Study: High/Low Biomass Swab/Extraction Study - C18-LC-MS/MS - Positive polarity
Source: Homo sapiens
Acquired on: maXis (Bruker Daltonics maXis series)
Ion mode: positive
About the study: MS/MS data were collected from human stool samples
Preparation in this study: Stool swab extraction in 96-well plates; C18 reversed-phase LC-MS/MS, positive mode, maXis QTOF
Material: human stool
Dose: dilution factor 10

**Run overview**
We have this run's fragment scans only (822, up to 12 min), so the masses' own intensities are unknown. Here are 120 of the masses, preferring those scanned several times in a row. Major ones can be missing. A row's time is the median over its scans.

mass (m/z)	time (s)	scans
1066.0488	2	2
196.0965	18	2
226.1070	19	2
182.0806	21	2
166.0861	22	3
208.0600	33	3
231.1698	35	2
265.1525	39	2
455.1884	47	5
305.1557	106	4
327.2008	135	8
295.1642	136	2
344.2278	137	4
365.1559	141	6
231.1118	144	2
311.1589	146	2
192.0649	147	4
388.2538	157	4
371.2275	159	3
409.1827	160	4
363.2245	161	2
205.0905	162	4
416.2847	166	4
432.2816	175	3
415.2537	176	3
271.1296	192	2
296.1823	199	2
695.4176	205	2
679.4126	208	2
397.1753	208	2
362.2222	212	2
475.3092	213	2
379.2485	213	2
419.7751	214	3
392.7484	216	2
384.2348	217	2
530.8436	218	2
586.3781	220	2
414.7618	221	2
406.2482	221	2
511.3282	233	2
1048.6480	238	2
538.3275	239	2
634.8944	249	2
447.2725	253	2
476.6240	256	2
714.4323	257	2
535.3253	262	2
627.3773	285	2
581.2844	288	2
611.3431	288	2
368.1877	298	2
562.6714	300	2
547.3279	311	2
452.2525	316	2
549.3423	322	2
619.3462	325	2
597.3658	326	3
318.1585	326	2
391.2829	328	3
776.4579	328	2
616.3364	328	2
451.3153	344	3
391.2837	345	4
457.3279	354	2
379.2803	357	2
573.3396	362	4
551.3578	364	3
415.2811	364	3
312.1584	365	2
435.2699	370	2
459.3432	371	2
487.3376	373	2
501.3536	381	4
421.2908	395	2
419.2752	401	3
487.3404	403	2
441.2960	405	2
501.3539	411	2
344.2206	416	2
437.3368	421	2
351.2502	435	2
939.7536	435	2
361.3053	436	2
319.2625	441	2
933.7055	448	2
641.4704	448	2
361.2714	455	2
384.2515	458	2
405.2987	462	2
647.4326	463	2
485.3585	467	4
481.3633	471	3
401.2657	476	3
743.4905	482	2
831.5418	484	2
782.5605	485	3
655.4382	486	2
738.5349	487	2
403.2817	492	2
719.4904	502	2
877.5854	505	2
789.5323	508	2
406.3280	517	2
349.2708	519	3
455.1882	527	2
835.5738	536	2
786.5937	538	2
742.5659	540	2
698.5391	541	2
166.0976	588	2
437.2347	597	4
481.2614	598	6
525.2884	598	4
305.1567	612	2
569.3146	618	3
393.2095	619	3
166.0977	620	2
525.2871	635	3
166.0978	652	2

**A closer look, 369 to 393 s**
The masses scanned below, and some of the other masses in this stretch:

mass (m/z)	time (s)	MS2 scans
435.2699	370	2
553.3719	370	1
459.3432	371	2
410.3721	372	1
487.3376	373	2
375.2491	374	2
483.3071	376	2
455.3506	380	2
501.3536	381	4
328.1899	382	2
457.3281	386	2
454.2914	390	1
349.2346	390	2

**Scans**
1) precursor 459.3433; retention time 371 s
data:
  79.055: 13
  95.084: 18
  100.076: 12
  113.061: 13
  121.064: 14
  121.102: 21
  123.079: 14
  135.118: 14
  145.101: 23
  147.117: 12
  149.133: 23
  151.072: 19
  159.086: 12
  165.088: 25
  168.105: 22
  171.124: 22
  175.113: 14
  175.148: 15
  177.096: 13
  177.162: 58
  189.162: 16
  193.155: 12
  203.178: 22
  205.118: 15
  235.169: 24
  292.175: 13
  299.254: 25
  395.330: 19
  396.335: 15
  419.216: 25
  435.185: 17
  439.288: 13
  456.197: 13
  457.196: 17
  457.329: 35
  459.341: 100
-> By mass alone: 145.101 C11H13+, 100.076 C5H10NO+. No confident formula. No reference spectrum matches.

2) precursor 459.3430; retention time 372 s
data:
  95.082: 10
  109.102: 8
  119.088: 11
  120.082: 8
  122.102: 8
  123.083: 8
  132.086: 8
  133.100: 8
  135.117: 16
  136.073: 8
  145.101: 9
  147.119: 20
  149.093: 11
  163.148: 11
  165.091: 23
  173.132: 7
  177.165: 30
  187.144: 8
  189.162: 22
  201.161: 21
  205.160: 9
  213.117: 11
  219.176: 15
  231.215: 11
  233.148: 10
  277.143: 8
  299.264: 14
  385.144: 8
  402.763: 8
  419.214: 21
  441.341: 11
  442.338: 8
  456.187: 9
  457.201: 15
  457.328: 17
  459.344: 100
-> By mass alone: 173.132 C13H17+, 163.148 C12H19+, 145.101 C11H13+, 135.117 C10H15+, 133.100 C10H13+. No confident formula. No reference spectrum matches.

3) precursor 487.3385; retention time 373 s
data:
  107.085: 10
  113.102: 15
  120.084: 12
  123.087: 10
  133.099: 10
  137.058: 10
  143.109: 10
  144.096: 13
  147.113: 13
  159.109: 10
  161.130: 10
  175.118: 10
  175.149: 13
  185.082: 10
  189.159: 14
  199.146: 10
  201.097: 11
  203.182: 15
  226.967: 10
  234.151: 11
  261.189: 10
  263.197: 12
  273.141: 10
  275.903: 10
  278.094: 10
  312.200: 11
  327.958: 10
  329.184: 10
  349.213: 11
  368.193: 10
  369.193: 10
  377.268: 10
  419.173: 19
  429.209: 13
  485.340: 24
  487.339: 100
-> Tentative composition C30H47O5+. The call may need more than this one scan. Much of the strong signal is not assigned to this ion.

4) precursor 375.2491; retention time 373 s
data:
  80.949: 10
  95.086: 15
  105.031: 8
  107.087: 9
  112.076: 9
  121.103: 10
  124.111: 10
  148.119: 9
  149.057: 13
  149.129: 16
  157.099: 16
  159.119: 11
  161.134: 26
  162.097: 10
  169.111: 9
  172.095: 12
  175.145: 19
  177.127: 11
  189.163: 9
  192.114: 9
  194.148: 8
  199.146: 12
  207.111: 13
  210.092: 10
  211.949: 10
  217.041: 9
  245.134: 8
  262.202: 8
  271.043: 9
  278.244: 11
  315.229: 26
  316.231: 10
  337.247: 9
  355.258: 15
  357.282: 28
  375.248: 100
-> Tentative composition C21H36NaO4+.

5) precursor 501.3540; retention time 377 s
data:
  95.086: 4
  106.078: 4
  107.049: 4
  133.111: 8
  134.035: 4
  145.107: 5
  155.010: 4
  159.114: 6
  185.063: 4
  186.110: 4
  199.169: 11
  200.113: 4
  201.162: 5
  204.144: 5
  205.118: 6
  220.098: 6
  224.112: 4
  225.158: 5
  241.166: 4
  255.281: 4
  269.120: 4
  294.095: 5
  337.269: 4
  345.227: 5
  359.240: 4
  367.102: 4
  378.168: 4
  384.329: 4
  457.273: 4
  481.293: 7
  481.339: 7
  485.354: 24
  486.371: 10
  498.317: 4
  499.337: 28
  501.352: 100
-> By mass alone: 145.107 C5H13N4O+, 107.049 C7H7O+. No confident formula. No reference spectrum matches.

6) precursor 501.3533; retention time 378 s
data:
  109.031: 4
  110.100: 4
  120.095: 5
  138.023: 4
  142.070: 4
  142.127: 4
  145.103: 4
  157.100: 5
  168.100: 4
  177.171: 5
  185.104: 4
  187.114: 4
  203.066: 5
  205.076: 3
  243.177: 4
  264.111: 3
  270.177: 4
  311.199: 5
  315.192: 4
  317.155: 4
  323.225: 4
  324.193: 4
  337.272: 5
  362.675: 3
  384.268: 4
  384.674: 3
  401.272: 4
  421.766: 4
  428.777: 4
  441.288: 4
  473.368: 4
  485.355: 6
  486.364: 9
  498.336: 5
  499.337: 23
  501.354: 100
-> By mass alone: 157.100 C12H13+. No confident formula. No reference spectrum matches.

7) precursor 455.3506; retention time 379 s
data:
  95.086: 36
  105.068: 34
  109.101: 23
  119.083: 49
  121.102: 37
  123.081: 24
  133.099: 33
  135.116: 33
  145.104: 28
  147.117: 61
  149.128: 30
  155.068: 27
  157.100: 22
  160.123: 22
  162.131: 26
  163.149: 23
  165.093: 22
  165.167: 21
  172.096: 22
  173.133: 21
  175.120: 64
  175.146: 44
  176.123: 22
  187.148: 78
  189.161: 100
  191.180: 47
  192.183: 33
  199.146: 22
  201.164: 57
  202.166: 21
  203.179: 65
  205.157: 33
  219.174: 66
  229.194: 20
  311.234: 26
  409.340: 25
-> Ion formula C30H47O3+; adduct and structure open.

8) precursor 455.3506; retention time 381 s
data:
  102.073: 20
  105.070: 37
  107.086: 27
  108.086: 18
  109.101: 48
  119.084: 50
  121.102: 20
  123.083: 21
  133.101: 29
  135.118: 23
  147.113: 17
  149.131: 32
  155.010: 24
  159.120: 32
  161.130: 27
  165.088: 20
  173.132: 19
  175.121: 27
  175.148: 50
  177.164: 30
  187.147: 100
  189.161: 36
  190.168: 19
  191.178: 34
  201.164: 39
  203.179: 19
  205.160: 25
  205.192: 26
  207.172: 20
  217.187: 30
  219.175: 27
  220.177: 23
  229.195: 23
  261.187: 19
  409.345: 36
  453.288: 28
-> Ion formula C30H47O3+; adduct and structure open.

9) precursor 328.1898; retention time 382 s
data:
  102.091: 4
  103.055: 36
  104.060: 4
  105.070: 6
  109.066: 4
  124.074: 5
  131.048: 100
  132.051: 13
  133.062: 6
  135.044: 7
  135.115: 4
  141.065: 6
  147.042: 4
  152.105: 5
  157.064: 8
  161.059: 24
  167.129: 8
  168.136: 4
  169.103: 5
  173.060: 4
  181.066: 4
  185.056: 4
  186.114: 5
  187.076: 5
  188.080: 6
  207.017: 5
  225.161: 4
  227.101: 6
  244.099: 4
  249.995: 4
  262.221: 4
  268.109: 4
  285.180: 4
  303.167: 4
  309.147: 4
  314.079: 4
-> Ion formula C20H26NO3+; adduct and structure open. Likely class: Benzodioxoles. A better scan would help confirm this.
Peaks:
- 105.070 C8H9+
- 131.048 C9H7O+
- 135.044 C8H7O2+
- 157.064 C11H9O+
- 161.059 C10H9O2+

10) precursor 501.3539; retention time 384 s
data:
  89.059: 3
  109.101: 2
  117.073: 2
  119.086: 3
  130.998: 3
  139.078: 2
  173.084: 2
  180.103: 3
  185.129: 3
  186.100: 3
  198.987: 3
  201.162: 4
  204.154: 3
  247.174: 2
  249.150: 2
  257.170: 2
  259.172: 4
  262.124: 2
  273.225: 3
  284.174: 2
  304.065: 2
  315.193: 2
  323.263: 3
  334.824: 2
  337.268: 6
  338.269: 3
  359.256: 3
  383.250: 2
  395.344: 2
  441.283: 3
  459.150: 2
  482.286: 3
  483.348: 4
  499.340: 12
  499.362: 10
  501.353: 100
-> Tentative composition C29H50NaO5+. The call may need more than this one scan.

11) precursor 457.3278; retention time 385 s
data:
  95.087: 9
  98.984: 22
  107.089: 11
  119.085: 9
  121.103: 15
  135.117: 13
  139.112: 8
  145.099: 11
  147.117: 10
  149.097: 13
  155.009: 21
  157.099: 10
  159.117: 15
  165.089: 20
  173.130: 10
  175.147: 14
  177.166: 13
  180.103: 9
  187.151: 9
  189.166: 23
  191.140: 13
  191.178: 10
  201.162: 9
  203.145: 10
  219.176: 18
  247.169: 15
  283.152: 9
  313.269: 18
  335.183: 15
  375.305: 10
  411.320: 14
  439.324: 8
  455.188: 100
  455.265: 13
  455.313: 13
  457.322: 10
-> Tentative composition C29H45O4+. A better scan would help confirm this. Much of the strong signal is not assigned to this ion.

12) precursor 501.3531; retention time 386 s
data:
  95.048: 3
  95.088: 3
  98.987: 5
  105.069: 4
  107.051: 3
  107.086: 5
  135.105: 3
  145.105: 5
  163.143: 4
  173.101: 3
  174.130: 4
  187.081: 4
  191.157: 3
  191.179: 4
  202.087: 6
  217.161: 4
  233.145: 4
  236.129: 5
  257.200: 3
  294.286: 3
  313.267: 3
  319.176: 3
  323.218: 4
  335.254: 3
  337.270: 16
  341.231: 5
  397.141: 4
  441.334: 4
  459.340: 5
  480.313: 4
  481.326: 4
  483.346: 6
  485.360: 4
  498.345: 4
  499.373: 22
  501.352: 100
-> By mass alone: 163.143 C7H19N2O2+, 107.086 C8H11+, 105.069 C8H9+. No confident formula. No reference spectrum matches.

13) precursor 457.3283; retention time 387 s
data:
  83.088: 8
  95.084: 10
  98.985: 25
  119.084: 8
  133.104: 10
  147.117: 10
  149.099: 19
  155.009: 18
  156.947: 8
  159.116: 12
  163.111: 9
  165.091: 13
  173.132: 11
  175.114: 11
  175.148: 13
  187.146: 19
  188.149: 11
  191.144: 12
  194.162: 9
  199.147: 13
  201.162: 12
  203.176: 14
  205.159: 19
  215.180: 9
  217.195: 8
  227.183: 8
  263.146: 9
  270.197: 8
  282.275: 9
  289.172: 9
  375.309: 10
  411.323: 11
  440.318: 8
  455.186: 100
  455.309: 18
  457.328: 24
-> Tentative composition C29H45O4+. A better scan would help confirm this. Much of the strong signal is not assigned to this ion.

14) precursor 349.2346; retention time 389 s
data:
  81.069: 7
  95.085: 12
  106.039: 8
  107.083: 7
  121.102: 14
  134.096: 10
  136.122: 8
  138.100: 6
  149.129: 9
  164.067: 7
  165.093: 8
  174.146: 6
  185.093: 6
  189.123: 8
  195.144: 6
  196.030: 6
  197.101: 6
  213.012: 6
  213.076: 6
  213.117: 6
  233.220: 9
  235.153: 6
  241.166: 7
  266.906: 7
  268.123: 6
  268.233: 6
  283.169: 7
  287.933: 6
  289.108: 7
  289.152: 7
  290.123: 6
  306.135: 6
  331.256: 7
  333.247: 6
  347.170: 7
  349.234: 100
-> Ion formula C19H34NaO4+; adduct and structure open. This ion alone may not settle the call.

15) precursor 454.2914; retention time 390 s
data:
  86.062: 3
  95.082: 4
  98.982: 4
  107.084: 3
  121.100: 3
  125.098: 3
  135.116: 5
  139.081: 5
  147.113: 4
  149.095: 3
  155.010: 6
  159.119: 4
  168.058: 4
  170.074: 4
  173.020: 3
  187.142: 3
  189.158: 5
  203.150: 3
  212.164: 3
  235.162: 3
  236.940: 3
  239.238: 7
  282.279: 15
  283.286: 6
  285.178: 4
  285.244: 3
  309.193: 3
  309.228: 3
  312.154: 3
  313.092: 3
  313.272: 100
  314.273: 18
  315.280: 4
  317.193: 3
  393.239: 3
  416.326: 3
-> Lipid: LPE 16:0 (C21H44NO7P, [M+H]+).
Peaks:
- 135.116 C10H15+
- 155.010 C3H8O5P+
- 282.279 C18H36NO+
- 313.272 C19H37O3+

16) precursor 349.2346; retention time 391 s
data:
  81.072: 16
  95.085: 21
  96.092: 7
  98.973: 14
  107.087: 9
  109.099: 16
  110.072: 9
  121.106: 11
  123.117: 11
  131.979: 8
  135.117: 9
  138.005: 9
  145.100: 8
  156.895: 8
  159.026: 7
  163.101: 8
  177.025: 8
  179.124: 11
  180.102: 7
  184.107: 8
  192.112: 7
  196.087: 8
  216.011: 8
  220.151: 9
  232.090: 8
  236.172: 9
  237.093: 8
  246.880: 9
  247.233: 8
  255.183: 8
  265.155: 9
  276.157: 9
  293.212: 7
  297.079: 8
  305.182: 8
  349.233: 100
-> Ion formula C19H34NaO4+; adduct and structure open. This ion alone may not settle the call.

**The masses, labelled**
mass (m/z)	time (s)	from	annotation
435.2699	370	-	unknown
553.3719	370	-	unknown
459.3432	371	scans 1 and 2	unknown
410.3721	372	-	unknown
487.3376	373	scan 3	tentatively C30H47O5+ (the spectrum may be mixed)
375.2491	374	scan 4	tentatively C21H36NaO4+
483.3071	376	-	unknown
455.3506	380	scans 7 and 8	probably C30H47O3+
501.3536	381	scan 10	tentatively C29H50NaO5+
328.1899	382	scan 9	probably C20H26NO3+
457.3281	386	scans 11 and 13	tentatively C29H45O4+ (the spectrum may be mixed)
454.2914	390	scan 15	LPE 16:0, C21H44NO7P [M+H]+
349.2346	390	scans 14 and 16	probably C19H34NaO4+